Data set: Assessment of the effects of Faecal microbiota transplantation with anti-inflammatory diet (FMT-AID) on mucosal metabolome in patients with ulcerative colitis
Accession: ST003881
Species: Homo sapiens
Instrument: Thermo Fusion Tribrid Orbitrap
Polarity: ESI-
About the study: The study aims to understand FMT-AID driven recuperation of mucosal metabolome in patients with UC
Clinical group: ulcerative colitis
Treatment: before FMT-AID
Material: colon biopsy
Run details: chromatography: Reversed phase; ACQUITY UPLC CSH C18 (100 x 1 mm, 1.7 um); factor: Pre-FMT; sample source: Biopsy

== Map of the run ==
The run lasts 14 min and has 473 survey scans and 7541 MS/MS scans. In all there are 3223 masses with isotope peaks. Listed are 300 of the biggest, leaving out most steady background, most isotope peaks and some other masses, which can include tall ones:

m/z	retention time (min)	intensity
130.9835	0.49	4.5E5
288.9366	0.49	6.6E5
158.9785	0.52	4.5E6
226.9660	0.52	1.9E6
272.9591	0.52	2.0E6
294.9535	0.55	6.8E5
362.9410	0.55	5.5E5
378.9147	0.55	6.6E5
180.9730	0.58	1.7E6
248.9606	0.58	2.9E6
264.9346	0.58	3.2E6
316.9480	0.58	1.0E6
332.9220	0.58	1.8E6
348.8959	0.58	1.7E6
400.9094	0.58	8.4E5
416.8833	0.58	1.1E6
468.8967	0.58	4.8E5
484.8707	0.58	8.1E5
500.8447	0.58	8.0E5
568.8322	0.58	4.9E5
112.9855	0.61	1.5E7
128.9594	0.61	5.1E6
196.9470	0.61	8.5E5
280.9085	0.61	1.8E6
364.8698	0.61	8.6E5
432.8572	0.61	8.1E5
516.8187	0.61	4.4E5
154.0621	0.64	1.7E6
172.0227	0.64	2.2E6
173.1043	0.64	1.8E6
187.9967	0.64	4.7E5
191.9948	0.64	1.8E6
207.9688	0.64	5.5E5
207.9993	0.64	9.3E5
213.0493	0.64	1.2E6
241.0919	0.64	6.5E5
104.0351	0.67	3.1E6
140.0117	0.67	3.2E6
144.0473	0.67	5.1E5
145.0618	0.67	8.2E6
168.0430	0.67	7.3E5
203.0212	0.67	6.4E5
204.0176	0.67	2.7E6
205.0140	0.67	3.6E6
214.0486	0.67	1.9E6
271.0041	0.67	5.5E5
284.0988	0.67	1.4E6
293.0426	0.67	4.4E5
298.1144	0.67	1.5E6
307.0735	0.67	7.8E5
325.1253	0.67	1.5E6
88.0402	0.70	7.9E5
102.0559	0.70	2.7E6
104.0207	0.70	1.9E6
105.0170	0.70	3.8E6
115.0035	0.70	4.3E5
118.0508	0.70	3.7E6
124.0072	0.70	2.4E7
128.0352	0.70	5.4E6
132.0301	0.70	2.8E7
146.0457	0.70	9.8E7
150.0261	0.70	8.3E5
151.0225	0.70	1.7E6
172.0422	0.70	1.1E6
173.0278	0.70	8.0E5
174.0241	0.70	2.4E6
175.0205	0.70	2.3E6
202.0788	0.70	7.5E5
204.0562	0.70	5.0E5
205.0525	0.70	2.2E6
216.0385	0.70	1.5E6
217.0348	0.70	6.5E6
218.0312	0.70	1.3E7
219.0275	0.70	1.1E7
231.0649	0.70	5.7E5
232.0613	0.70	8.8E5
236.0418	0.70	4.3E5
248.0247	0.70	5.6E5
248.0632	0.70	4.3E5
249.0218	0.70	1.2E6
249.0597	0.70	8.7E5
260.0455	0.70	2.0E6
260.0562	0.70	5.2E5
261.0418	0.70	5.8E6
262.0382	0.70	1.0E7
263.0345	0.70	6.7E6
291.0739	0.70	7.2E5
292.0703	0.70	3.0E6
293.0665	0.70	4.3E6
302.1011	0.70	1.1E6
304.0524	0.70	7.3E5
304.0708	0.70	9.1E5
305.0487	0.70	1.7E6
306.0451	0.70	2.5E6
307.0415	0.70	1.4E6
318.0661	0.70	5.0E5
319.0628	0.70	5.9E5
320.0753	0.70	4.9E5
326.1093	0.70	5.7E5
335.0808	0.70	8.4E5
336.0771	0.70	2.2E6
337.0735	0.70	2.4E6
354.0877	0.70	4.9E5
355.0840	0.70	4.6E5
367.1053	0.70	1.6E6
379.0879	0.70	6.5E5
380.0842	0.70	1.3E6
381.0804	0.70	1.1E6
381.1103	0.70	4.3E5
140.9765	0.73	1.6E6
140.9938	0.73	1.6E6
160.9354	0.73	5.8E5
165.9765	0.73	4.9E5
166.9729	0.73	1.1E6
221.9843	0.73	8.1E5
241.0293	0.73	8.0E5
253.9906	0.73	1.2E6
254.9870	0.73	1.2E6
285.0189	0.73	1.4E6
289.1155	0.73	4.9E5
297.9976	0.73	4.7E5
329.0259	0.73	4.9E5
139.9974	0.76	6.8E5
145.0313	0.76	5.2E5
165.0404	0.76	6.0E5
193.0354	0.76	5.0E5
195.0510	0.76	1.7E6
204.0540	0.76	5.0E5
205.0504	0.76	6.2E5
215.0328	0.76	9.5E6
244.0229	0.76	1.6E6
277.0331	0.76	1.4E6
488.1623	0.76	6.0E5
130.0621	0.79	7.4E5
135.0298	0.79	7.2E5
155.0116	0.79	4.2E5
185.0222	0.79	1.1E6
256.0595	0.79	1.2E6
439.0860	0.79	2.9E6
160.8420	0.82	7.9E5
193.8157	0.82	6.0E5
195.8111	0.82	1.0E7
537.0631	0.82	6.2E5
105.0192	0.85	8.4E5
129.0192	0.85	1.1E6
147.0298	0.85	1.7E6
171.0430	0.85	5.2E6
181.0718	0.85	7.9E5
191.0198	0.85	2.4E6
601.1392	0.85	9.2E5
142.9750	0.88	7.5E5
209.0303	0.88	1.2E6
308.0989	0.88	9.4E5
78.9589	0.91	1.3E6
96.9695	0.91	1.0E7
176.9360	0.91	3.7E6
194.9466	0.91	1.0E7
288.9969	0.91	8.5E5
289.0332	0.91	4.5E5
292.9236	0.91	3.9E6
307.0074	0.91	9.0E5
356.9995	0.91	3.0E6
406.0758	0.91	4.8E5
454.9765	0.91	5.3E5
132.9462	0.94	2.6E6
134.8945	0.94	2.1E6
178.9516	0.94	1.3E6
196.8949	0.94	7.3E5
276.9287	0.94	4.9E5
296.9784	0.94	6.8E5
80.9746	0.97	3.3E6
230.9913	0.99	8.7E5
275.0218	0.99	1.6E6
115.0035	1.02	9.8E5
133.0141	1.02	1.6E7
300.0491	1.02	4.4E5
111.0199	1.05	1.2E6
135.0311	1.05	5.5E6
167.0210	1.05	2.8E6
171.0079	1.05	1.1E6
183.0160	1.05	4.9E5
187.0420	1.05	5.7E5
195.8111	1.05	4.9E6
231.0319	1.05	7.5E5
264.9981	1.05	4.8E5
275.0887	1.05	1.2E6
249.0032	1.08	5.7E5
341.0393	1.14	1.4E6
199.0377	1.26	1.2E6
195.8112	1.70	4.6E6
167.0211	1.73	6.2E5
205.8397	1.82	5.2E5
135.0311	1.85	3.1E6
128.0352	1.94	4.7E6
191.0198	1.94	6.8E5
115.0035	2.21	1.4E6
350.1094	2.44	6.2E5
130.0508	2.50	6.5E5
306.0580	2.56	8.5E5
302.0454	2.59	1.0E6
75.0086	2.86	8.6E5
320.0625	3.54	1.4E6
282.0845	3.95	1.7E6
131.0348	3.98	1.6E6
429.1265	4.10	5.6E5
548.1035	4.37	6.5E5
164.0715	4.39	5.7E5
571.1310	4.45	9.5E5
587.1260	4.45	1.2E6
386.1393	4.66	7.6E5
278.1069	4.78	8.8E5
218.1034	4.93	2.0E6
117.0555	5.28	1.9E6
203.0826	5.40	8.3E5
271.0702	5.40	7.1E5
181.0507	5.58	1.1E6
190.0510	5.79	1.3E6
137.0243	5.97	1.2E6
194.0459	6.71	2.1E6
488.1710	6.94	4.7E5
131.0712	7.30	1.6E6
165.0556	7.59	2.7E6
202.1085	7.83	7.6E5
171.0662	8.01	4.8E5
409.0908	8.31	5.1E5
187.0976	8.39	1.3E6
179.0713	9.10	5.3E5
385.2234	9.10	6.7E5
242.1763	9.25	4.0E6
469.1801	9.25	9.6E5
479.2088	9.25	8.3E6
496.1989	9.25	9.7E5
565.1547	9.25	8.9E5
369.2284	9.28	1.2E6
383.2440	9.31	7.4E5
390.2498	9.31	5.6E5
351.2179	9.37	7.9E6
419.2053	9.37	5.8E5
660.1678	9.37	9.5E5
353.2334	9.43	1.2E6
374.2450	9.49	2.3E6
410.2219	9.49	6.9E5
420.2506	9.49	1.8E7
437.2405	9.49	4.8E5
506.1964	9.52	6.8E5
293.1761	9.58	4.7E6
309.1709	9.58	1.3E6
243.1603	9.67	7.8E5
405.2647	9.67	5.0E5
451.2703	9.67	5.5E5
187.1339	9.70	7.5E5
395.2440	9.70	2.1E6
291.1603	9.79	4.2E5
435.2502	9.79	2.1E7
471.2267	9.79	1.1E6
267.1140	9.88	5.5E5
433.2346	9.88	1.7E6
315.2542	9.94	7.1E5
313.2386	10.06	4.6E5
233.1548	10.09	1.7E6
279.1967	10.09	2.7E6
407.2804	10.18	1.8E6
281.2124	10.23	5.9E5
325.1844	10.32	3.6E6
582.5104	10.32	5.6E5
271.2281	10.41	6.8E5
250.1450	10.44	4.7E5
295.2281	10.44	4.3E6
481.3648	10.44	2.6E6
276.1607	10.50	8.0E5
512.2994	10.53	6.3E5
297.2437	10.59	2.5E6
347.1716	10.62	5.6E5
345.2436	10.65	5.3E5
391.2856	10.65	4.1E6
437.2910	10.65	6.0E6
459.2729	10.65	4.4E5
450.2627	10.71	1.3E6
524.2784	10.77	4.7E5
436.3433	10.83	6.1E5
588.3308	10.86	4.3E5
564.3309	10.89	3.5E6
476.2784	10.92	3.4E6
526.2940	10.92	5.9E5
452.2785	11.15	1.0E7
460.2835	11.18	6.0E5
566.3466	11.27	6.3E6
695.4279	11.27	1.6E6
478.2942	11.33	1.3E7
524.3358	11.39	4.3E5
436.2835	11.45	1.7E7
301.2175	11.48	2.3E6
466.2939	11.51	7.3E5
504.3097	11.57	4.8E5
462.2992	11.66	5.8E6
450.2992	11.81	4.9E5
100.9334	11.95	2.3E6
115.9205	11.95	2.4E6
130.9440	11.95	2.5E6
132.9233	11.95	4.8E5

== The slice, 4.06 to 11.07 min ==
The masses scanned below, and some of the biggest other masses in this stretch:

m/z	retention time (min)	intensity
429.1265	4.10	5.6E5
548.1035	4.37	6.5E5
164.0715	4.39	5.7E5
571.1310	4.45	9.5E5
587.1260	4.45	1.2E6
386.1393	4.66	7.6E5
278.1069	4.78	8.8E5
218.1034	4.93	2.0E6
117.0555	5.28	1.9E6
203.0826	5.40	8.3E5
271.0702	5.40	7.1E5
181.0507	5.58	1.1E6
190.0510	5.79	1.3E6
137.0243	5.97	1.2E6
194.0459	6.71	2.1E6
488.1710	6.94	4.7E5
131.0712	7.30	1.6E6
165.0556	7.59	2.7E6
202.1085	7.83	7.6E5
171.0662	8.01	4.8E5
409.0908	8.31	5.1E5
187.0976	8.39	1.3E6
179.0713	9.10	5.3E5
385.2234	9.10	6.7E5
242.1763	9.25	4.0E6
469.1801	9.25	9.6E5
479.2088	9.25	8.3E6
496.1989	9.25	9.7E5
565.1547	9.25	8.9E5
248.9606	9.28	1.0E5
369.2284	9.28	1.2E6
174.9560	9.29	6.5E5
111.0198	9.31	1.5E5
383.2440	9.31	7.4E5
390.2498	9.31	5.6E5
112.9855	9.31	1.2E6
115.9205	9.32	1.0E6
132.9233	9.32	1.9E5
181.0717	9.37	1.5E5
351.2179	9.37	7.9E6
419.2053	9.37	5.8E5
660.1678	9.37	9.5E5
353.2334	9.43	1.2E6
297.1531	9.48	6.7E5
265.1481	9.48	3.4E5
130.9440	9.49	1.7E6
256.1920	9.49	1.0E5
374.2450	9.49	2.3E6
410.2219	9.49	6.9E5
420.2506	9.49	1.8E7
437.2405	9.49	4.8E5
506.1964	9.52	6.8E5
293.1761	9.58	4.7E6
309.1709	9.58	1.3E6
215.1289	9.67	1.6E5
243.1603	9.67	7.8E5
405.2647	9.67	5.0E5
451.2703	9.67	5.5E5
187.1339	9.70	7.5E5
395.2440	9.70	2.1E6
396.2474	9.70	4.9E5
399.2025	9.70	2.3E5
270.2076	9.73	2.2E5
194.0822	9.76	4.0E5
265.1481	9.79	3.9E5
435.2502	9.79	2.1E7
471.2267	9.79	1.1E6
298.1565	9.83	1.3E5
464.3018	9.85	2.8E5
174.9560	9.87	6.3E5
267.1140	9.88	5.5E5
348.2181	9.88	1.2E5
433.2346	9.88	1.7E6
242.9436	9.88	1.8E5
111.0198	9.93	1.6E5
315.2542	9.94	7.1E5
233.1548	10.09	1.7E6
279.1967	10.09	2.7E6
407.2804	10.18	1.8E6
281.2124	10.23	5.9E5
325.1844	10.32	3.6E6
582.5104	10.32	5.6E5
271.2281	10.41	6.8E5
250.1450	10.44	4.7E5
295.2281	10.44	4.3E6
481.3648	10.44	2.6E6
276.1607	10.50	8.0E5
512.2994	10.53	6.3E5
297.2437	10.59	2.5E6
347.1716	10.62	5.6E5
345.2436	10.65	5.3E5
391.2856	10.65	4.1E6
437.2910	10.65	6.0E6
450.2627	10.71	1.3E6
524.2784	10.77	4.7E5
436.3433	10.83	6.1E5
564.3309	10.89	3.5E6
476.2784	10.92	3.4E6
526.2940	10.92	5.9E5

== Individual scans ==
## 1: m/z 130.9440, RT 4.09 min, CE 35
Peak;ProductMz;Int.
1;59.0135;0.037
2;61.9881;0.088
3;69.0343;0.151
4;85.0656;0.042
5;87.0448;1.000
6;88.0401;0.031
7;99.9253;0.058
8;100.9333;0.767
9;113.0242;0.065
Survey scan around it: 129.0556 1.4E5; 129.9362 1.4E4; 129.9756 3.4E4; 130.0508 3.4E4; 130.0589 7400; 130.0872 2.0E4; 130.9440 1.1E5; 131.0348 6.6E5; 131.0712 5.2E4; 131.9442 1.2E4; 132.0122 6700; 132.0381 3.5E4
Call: Likely inorganic or metal-containing ion. This scan alone may not settle the call. The spectrum may be mixed.

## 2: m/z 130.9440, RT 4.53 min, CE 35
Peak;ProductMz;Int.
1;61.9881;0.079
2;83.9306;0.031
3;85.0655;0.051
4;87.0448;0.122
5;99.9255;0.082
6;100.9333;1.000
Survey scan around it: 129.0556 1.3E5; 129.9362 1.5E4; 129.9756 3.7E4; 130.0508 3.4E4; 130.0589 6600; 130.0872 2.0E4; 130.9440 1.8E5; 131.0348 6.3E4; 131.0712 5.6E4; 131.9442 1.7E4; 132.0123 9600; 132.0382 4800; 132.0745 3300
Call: Likely inorganic or metal-containing ion.

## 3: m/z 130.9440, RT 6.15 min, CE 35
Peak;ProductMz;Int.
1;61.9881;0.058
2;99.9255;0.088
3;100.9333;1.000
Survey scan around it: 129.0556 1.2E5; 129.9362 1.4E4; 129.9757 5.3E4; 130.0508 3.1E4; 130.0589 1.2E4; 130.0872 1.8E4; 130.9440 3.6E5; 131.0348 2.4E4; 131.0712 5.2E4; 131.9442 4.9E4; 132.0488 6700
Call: Likely inorganic or metal-containing ion.

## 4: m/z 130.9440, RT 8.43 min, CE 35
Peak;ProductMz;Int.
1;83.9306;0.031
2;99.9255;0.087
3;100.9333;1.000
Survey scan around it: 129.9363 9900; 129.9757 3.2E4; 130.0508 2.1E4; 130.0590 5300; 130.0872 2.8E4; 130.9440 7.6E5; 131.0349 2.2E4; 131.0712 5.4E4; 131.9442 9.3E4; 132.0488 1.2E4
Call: Likely inorganic or metal-containing ion.

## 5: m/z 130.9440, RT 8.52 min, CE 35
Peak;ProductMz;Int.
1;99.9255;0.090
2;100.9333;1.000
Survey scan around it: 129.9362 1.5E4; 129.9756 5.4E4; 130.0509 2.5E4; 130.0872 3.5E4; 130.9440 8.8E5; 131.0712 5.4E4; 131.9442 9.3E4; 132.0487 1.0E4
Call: Likely inorganic or metal-containing ion.

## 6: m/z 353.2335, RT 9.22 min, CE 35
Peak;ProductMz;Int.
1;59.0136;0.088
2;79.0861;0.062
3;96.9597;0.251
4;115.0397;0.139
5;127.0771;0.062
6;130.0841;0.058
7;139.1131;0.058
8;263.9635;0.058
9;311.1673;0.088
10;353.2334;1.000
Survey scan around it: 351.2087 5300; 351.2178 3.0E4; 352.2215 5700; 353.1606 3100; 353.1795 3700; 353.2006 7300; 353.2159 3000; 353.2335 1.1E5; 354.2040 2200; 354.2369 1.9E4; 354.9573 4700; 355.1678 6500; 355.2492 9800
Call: Best ion formula, uncertain: C20H33O5-.

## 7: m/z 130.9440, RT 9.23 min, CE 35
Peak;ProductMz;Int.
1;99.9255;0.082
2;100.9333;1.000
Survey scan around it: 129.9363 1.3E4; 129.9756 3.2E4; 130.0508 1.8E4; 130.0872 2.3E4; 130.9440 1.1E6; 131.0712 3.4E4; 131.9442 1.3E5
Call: Likely inorganic or metal-containing ion.

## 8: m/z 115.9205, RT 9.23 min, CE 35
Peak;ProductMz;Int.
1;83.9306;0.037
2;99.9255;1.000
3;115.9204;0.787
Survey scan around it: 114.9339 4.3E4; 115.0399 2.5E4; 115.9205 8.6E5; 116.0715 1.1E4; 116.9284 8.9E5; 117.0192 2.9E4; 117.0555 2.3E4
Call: Likely inorganic or metal-containing ion. This scan alone may not settle the call.

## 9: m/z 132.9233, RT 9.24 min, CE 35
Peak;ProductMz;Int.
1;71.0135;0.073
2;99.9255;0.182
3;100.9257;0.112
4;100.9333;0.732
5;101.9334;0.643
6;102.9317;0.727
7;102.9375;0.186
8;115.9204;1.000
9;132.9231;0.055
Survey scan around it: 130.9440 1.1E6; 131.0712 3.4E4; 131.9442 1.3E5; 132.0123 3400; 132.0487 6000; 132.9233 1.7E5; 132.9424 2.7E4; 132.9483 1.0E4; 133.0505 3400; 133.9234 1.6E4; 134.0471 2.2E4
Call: Likely inorganic or metal-containing ion.

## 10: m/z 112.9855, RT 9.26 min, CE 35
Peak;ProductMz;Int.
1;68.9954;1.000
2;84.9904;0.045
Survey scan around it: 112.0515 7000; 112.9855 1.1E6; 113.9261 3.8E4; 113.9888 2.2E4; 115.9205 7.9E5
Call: Likely Trifluoroacetic acid, O=C(O)C(F)(F)F (C2HF3O2, [M-H]-). Class: Carboxylic acids and derivatives.
Assigned peaks: 68.9954: CF3- loss of CO2; 84.9904: CF3O- loss of CO
Ranked candidates for C2HF3O2 [M-H]-: Trifluoroacetic acid, O=C(O)C(F)(F)F (78%); other (22%)

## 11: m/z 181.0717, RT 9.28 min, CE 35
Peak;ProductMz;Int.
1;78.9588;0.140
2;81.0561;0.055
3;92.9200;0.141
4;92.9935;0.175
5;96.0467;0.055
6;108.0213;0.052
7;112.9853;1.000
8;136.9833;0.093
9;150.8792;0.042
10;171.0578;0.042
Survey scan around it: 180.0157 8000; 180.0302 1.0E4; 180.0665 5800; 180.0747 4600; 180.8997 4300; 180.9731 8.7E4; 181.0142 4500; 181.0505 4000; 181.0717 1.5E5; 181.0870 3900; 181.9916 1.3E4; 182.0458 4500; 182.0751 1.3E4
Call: Best ion formula, uncertain: C6H13O6-. Some main peaks are unassigned, so the spectrum may be mixed.

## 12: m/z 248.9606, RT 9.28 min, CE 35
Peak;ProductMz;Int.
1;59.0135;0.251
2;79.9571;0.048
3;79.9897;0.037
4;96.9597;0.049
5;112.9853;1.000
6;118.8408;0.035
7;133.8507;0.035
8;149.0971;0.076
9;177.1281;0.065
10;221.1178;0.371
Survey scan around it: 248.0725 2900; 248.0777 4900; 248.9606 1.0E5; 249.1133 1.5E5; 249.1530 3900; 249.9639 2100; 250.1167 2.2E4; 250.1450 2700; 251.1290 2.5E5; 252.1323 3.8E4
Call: Reads as salt cluster ion (C4H2O6F3Na2-). The spectrum may be mixed.

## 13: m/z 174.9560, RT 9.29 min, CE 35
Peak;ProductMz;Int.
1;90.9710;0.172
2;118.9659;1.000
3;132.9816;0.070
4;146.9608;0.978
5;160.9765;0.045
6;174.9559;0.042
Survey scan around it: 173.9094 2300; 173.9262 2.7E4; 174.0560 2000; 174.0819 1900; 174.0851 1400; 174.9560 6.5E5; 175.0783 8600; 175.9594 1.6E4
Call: Reads as calcium adduct ion (CaC3H3O6-).

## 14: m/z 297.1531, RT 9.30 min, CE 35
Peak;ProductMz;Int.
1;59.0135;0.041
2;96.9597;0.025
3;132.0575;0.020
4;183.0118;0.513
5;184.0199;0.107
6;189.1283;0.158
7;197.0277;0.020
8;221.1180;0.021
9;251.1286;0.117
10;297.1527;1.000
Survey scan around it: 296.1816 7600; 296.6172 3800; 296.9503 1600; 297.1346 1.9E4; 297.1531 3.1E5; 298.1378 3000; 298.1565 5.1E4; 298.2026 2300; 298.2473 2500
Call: Tentatively 4-decan-3-ylbenzenesulfonic acid, CCCCCCCC(CC)c1ccc(S(=O)(=O)O)cc1 or a related isomer (C16H26O3S, [M-H]-). Class: Benzene and substituted derivatives.
Assigned peaks: 59.0135: C2H3O2-; 183.0118: C8H7O3S-; 184.0199: C8H8O3S-•; 189.1283: C13H17O-; 221.1180: C13H17O3- loss of C3H8S; 297.1527: C16H25O3S- (precursor)
Ranked candidates for C16H26O3S [M-H]-: 4-decan-3-ylbenzenesulfonic acid, CCCCCCCC(CC)c1ccc(S(=O)(=O)O)cc1 (4%); C10-LAS, CCCCCCC(CCC)c1ccc(S(=O)(=O)O)cc1 (4%); 4-decan-2-ylbenzenesulfonic acid, CCCCCCCCC(C)c1ccc(S(=O)(=O)O)cc1 (3%); other (89%)

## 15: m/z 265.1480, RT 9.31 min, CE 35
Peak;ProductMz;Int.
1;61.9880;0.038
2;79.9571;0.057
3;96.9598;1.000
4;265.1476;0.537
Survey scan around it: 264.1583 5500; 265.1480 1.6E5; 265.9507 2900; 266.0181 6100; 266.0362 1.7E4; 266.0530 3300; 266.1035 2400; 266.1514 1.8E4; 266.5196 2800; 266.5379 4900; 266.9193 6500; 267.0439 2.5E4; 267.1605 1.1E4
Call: Likely Dodecyl sulfate, CCCCCCCCCCCCOS(=O)(=O)O or a close isomer (C12H26O4S, [M-H]-). Class: Organic sulfuric acids and derivatives.
Assigned peaks: 96.9598: HO4S-; 265.1476: C12H25O4S- (precursor)

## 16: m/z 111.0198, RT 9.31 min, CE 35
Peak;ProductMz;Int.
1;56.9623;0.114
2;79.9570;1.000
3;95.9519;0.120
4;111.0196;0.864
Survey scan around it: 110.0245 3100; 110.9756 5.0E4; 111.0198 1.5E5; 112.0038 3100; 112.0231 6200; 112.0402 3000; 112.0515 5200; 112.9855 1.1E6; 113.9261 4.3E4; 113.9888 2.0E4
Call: Best ion formula, uncertain: C4H3N2O2-. This scan alone may not settle the call.

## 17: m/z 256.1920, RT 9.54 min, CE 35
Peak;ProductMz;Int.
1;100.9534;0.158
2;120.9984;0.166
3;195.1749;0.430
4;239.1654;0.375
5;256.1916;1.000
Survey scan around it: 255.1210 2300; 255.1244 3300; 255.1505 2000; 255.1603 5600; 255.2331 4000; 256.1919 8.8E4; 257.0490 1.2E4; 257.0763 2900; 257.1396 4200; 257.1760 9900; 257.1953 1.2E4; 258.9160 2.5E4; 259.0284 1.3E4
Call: Composition C14H26NO3-; not identified further.
Assigned peaks: 195.1749: C13H23O- loss of CH3NO2; 239.1654: C14H23O3- loss of NH3; 256.1916: C14H26NO3- (precursor)
Ranked candidates for C14H27NO3 [M-H]-: 3-amino-5-methyl-4-oxo-5-propyldecanoic acid, CCCCCC(C)(CCC)C(=O)C(N)CC(=O)O (8%); N-Lauroylglycine, CCCCCCCCCCCC(=O)NCC(=O)O (5%); other (87%)

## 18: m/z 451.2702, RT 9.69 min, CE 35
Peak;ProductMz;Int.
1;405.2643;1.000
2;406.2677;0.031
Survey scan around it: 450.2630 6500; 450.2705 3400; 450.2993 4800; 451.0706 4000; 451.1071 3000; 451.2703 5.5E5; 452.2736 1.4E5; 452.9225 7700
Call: Composition C25H39O7-; not identified further. Class: Steroids and steroid derivatives.
Assigned peaks: 405.2643: C24H37O5- loss of CH2O2

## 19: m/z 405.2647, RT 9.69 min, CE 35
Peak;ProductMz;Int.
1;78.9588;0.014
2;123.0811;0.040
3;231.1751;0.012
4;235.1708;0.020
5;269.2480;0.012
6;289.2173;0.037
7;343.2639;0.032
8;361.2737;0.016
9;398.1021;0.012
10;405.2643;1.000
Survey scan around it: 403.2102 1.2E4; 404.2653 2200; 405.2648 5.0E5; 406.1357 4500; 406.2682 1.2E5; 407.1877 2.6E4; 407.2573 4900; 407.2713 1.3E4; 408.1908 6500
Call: Comes out with scan 18, whose fragments include this mass, so it may be a piece formed before the scan. Going by this scan only: Tentatively 7-Ketodeoxycholic acid, CC(CCC(=O)O)C1CCC2C3C(=O)CC4CC(O)CCC4(C)C3CC(O)C12C or a related isomer (C24H38O5, [M-H]-). Class: Steroids and steroid derivatives.
Assigned peaks: 123.0811: C8H11O-; 231.1751: C16H23O-; 235.1708: C15H23O2-; 269.2480: C17H33O2-; 289.2173: C19H29O2-; 343.2639: C23H35O2- loss of CH2O3; 361.2737: C23H37O3- loss of CO2; 405.2643: C24H37O5- (precursor)

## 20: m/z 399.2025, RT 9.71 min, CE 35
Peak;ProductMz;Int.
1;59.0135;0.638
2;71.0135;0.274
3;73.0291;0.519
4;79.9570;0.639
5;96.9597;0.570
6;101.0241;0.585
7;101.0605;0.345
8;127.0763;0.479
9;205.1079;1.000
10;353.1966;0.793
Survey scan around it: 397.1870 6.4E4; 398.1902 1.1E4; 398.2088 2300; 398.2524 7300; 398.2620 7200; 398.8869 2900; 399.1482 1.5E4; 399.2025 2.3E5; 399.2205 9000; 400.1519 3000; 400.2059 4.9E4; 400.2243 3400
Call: Composition C20H31O8-; not identified further.
Assigned peaks: 59.0135: C2H3O2-; 71.0135: C3H3O2-; 73.0291: C3H5O2-; 101.0241: C4H5O3-; 101.0605: C5H9O2-; 127.0763: C7H11O2-; 205.1079: C9H17O5-; 353.1966: C19H29O6- loss of CH2O2

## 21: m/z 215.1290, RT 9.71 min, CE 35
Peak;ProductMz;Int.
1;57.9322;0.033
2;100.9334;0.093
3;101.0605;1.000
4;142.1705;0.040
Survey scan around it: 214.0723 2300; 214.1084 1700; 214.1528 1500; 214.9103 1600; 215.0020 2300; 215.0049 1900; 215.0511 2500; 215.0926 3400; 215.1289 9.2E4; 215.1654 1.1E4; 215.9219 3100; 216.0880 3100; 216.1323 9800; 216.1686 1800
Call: Composition C11H19O4-; not identified further.
Assigned peaks: 101.0605: C5H9O2-

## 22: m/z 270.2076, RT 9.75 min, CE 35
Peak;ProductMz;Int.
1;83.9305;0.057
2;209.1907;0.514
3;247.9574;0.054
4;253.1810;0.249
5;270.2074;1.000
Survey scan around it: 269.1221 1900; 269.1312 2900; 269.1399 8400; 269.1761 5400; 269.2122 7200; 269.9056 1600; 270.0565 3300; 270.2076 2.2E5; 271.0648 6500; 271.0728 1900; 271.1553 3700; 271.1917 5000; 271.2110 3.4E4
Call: Composition C15H28NO3-; not identified further.
Assigned peaks: 209.1907: C14H25O- loss of CH3NO2; 253.1810: C15H25O3- loss of NH3; 270.2074: C15H28NO3- (precursor)

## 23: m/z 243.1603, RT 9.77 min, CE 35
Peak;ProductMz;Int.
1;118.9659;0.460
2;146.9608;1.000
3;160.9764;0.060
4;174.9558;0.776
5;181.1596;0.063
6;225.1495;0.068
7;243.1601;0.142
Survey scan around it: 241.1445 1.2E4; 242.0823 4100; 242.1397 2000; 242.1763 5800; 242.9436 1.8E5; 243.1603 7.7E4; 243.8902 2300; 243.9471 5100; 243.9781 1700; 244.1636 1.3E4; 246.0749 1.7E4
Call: Likely Brassylic acid, O=C(O)CCCCCCCCCCCC(=O)O or a close isomer (C13H24O4, [M-H]-). Some main peaks are unassigned, so the spectrum may be mixed. The spectrum may be mixed.

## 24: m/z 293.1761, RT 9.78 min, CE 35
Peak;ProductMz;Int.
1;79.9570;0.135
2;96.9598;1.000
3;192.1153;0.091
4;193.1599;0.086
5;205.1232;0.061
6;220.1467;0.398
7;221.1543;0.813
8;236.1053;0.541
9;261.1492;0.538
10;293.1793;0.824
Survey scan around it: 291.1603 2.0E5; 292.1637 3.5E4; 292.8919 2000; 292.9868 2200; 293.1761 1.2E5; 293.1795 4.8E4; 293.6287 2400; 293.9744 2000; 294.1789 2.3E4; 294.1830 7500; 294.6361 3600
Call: Precursor loses CH4O to 261.1492.

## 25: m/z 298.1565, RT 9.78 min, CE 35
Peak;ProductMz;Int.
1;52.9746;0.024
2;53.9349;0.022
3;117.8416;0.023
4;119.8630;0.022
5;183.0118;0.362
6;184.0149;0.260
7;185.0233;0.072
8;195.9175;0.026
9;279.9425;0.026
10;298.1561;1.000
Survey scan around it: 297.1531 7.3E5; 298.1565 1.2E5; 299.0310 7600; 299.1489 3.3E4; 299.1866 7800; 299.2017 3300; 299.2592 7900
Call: Ion C16H25O3S-, likely [M-H]- of C16H26O3S; structure open. Class: Benzene and substituted derivatives. What was isolated is the M+1 isotope of that ion.

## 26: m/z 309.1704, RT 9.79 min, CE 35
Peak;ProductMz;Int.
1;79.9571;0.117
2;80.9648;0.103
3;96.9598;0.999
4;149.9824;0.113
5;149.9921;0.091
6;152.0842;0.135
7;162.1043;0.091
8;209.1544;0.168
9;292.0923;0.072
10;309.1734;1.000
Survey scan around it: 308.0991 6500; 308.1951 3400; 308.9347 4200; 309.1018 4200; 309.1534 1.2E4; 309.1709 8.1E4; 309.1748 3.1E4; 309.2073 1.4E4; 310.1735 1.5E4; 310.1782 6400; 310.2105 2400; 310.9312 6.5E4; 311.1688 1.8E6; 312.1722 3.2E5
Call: Likely metal adduct ion.

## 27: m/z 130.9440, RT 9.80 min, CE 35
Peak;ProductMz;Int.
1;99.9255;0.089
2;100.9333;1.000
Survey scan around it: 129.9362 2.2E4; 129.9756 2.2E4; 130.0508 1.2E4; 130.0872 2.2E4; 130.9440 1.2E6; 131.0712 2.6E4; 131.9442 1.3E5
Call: Likely inorganic or metal-containing ion.

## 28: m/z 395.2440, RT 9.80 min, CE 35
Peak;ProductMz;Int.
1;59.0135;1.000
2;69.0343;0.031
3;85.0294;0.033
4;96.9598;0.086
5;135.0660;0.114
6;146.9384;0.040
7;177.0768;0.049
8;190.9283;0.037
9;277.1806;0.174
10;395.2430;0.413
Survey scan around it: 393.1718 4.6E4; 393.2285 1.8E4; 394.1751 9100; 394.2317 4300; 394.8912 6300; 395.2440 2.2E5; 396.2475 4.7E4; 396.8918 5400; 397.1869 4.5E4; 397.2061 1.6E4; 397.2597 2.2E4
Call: Likely CC(C)(C)c1cc(CCC(=O)OCC(CO)(CO)CO)cc(C(C)(C)C)c1O (C22H36O6, [M-H]-).
Assigned peaks: 59.0135: C2H3O2- acetate or sugar cross-ring ion; 135.0660: C5H11O4-; 177.0768: C7H13O5-; 277.1806: C17H25O3-; 395.2430: C22H35O6- (precursor)
Ranked candidates for C22H36O6 [M-H]-: CC(C)(C)c1cc(CCC(=O)OCC(CO)(CO)CO)cc(C(C)(C)C)c1O (71%); CCCCc1cc(CCC(=O)OCC(CO)(CO)CO)cc(CCCC)c1O (3%); other (26%)

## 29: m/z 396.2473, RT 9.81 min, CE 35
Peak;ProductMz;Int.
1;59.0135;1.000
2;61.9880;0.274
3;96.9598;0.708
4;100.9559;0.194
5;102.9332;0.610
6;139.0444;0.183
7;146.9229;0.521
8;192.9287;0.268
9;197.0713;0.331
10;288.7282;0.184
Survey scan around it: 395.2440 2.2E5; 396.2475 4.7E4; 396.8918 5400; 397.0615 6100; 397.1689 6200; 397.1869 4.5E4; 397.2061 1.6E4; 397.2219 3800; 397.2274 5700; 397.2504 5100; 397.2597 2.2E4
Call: Composition C22H35O6-; not identified further. What was isolated is the M+1 isotope of that ion.

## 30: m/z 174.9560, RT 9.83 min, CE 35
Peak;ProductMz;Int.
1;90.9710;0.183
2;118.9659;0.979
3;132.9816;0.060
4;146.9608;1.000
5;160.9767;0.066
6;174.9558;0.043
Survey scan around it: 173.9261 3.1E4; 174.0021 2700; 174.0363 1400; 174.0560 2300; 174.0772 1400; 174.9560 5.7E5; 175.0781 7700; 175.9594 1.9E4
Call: Reads as calcium adduct ion (CaC3H3O6-).

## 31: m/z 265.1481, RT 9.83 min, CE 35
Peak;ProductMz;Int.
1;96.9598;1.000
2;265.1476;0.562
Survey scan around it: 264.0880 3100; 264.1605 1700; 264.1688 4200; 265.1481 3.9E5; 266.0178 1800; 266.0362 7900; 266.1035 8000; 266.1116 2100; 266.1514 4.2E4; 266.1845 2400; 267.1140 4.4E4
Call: Likely Dodecyl sulfate, CCCCCCCCCCCCOS(=O)(=O)O or a close isomer (C12H26O4S, [M-H]-). Class: Organic sulfuric acids and derivatives.
Assigned peaks: 96.9598: HO4S-; 265.1476: C12H25O4S- (precursor)

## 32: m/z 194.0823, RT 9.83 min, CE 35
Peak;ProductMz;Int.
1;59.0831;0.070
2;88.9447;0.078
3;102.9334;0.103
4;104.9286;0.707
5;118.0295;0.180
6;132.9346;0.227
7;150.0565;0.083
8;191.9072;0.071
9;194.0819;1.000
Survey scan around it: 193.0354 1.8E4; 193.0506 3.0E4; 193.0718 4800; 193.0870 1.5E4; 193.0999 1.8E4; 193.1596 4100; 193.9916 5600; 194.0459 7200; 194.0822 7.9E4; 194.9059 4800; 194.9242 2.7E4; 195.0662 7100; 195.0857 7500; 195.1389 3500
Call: Best ion formula, uncertain: C10H12NO3-. This scan alone may not settle the call.

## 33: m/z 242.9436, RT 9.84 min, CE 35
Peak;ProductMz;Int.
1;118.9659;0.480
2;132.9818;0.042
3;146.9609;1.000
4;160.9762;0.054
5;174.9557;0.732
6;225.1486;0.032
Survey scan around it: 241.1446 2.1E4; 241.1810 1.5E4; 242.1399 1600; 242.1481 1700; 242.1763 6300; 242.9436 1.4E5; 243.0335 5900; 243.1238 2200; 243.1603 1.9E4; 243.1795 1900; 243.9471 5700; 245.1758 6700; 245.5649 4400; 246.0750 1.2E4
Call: Likely inorganic or metal-containing ion. This scan alone may not settle the call.

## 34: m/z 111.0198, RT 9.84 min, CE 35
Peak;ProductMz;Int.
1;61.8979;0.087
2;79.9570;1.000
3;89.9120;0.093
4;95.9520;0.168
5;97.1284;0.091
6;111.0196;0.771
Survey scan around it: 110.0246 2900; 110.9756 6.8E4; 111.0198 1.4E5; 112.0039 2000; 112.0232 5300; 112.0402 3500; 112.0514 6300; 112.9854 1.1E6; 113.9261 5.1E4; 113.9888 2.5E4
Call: Likely inorganic or metal-containing ion.

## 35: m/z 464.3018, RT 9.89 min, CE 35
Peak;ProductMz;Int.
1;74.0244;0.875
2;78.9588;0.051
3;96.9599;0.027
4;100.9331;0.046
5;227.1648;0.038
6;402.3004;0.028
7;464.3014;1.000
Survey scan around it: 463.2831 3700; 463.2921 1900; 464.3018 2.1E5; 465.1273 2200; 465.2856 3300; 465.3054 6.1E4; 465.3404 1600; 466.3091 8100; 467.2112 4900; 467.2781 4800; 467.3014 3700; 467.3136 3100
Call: [M-H]- of C26H43NO6: glycocholic acid, CC(CCC(=O)NCC(=O)O)C1CCC2C3C(O)CC4CC(O)CCC4(C)C3CC(O)C12C, or an isomer much like it. Class: Steroids and steroid derivatives.
Assigned peaks: 74.0244: C2H4NO2-; 227.1648: C13H23O3-; 464.3014: C26H42NO6- (precursor)
Ranked candidates for C26H43NO6 [M-H]-: glycocholic acid, CC(CCC(=O)NCC(=O)O)C1CCC2C3C(O)CC4CC(O)CCC4(C)C3CC(O)C12C (28%); glycohyocholic acid, CC(CCC(=O)NCC(=O)O)C1CCC2C3C(O)C(O)C4CC(O)CCC4(C)C3CCC12C (9%); CC(CCC(=O)NCC(=O)O)C1CCC2C3CC(O)C4CC(O)CCC4(C)C3CC(O)C12C (7%); CC(CCC(=O)NCC(=O)O)C1CCC2C3(O)CCC4CC(O)CCC4(C)C3CC(O)C12C (6%); CC(CCC(=O)NCC(=O)O)C1CCC2C3CC(O)C4(O)CC(O)CCC4(C)C3CCC12C (5%); other (45%)

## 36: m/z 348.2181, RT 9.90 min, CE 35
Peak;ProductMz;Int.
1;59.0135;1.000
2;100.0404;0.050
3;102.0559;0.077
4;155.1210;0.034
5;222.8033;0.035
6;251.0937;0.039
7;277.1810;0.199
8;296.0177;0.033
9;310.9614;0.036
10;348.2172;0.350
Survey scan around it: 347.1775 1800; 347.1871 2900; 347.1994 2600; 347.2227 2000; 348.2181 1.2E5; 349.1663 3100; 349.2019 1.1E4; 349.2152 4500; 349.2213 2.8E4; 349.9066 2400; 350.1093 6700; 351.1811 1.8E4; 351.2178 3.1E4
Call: Best ion formula, uncertain: C20H30NO4-.
Assigned peaks: 59.0135: C2H3O2-; 100.0404: C4H6NO2-; 102.0559: C4H8NO2-; 277.1810: C17H25O3- loss of C3H5NO; 348.2172: C20H30NO4- (precursor)

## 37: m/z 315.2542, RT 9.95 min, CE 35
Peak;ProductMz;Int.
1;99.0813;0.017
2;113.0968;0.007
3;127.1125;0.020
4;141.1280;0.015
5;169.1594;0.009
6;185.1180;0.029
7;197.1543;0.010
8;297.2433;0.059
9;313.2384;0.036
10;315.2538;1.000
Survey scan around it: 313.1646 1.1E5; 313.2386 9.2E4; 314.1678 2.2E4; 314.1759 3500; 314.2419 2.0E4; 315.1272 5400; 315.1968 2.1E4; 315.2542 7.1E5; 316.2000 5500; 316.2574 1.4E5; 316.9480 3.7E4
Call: Ion C18H35O4-, likely [M-H]- of C18H36O4; structure open. Class: Fatty Acyls.
Assigned peaks: 99.0813: C6H11O-; 113.0968: C7H13O-; 127.1125: C8H15O-; 141.1280: C9H17O-; 169.1594: C11H21O-; 185.1180: C10H17O3-; 197.1543: C12H21O2-; 297.2433: C18H33O3- loss of H2O; 315.2538: C18H35O4- (precursor)

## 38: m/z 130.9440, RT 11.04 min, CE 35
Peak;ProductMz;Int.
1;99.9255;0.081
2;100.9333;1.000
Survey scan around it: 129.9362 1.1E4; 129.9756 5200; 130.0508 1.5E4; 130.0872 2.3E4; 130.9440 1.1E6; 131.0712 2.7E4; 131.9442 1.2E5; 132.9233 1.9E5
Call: Likely inorganic or metal-containing ion.

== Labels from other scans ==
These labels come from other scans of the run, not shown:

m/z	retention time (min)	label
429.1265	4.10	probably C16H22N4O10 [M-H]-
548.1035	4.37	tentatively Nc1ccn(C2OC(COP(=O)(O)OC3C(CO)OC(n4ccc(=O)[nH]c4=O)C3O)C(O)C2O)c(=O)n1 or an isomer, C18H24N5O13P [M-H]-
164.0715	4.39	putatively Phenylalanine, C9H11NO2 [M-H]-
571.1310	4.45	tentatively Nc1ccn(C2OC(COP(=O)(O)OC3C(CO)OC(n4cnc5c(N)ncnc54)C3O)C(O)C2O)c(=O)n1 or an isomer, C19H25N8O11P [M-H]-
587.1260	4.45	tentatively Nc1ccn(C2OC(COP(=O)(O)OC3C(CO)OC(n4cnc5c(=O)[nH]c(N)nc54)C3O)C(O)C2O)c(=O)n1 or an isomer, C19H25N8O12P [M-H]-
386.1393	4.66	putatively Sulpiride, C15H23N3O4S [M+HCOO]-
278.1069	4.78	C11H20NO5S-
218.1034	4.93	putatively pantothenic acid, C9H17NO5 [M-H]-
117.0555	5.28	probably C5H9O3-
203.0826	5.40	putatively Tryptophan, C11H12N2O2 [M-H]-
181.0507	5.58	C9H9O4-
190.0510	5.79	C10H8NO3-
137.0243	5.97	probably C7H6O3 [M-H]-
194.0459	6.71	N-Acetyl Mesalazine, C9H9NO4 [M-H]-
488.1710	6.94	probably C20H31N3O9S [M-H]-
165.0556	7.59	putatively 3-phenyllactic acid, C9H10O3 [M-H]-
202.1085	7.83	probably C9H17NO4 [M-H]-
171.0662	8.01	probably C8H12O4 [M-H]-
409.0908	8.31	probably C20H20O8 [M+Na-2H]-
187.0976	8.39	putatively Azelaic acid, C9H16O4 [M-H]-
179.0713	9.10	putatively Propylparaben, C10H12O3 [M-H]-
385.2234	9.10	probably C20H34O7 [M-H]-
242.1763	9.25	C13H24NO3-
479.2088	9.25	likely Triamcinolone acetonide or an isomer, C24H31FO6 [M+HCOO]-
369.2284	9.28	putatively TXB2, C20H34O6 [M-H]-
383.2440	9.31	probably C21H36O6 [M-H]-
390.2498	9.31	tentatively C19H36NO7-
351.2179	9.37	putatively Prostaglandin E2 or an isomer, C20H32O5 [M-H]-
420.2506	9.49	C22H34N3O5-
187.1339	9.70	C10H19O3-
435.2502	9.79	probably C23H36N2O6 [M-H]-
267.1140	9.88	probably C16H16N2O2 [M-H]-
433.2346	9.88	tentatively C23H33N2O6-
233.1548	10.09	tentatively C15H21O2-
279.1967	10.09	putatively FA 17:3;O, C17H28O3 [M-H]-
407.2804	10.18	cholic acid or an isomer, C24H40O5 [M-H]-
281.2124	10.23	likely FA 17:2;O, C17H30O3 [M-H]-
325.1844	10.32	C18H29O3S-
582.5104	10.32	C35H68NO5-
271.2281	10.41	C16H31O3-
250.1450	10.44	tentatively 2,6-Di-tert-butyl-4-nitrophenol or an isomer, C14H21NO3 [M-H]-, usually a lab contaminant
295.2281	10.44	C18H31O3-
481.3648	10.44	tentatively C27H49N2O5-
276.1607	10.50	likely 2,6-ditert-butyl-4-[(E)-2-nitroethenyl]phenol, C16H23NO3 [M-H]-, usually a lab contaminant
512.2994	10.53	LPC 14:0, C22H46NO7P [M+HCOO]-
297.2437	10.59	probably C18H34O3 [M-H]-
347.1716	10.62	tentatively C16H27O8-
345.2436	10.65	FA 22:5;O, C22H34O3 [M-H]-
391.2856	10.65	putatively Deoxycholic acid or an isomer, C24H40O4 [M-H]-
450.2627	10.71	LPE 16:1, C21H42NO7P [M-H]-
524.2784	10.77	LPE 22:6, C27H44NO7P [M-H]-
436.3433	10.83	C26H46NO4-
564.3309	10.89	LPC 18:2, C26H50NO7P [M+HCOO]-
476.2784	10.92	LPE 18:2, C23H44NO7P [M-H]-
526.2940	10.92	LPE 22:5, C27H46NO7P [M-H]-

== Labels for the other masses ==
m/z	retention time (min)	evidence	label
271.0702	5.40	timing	probably [M-H+HCOONa]- of the molecule that gives 203.0826 (putatively Tryptophan)
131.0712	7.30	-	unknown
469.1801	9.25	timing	probably [M+Cl]- of the molecule that gives 479.2088 (likely Triamcinolone acetonide or an isomer)
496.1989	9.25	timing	probably [M+NO3]- of the molecule that gives 479.2088 (likely Triamcinolone acetonide or an isomer)
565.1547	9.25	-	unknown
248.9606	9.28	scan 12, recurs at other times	probably a salt cluster ion (perhaps background, or a peak's tail)
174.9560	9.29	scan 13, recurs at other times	probably a calcium adduct ion (perhaps background, or a peak's tail)
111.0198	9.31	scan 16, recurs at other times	tentatively C4H3N2O2- (perhaps background, or a peak's tail)
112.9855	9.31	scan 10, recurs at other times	likely Trifluoroacetic acid, C2HF3O2 [M-H]-, usually a lab contaminant (perhaps background, or a peak's tail)
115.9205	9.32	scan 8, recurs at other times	probably an inorganic or metal-containing ion (perhaps background, or a peak's tail)
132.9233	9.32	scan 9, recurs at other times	probably an inorganic or metal-containing ion (perhaps background, or a peak's tail)
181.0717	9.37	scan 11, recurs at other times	tentatively C6H13O6- (the spectrum may be mixed) (perhaps background, or a peak's tail)
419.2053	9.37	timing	probably [M-H+HCOONa]- of the molecule that gives 351.2179 (putatively Prostaglandin E2 or an isomer)
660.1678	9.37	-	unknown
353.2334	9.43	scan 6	tentatively C20H33O5-
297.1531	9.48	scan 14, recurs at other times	tentatively 4-decan-3-ylbenzenesulfonic acid or an isomer, C16H26O3S [M-H]-, usually a lab contaminant (perhaps background, or a peak's tail)
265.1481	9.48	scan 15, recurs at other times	likely Dodecyl sulfate or an isomer, C12H26O4S [M-H]-, usually a lab contaminant (perhaps background, or a peak's tail)
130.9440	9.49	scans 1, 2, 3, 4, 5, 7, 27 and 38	probably an inorganic or metal-containing ion
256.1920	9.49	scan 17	C14H26NO3-
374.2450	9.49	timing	probably [M-H]- of the molecule that gives 420.2506 (C21H33N3O3)
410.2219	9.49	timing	probably [M+Cl]- of the molecule that gives 420.2506 (C21H33N3O3)
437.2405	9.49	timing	probably [M+NO3]- of the molecule that gives 420.2506 (C21H33N3O3)
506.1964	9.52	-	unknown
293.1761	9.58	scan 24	unknown
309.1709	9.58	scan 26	probably a metal adduct ion
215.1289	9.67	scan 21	C11H19O4-
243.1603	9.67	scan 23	likely Brassylic acid or an isomer, C13H24O4 [M-H]- (the spectrum may be mixed), usually a lab contaminant
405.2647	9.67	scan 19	tentatively 7-Ketodeoxycholic acid or an isomer, C24H38O5 [M-H]-
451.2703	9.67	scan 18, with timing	probably [M+HCOO]- of the molecule that gives 405.2647 (tentatively 7-Ketodeoxycholic acid or an isomer)
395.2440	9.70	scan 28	likely CC(C)(C)c1cc(CCC(=O)OCC(CO)(CO)CO)cc(C(C)(C)C)c1O, C22H36O6 [M-H]-, usually a lab contaminant
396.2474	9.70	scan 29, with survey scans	probably an isotope peak of 395.2440
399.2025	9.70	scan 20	C20H31O8-
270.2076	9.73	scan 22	C15H28NO3-
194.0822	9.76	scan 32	tentatively C10H12NO3-
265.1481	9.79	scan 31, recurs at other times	likely Dodecyl sulfate or an isomer, C12H26O4S [M-H]-, usually a lab contaminant (perhaps background, or a peak's tail)
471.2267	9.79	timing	probably [M+Cl]- of the molecule that gives 435.2502 (C23H36N2O6)
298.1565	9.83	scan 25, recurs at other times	perhaps an isotope peak of C16H25O3S- (perhaps background, or a peak's tail)
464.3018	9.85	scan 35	glycocholic acid or an isomer, C26H43NO6 [M-H]-
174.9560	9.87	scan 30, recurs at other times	probably a calcium adduct ion (perhaps background, or a peak's tail)
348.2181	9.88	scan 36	tentatively C20H30NO4-
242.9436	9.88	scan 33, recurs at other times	probably an inorganic or metal-containing ion (perhaps background, or a peak's tail)
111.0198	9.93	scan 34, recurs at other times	probably an inorganic or metal-containing ion (perhaps background, or a peak's tail)
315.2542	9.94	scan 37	probably C18H36O4 [M-H]-
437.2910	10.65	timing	probably [M+HCOO]- of the molecule that gives 391.2856 (putatively Deoxycholic acid or an isomer)

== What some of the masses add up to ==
- At 5.40 min, 2 masses probably come from one molecule, putatively Tryptophan (C11H12N2O2): 203.0826 [M-H]- and 271.0702 [M-H+HCOONa]-.
- At 9.25 min, 3 masses probably come from one molecule, likely Triamcinolone acetonide or an isomer (C24H31FO6): 479.2088 [M+HCOO]-, 469.1801 [M+Cl]- and 496.1989 [M+NO3]-.
- At 9.37 min, 2 masses probably come from one molecule, putatively Prostaglandin E2 or an isomer (C20H32O5): 351.2179 [M-H]- and 419.2053 [M-H+HCOONa]-.
- At 9.49 min, 4 masses probably come from one molecule, C21H33N3O3: 420.2506 [M+HCOO]-, 374.2450 [M-H]-, 410.2219 [M+Cl]- and 437.2405 [M+NO3]-.
- At 9.67 min, 2 masses probably come from one molecule, tentatively 7-Ketodeoxycholic acid or an isomer (C24H38O5): 405.2647 [M-H]- and 451.2703 [M+HCOO]-.
- At 9.79 min, 2 masses probably come from one molecule, C23H36N2O6: 435.2502 [M-H]- and 471.2267 [M+Cl]-.
- At 10.65 min, 2 masses probably come from one molecule, putatively Deoxycholic acid or an isomer (C24H40O4): 391.2856 [M-H]- and 437.2910 [M+HCOO]-.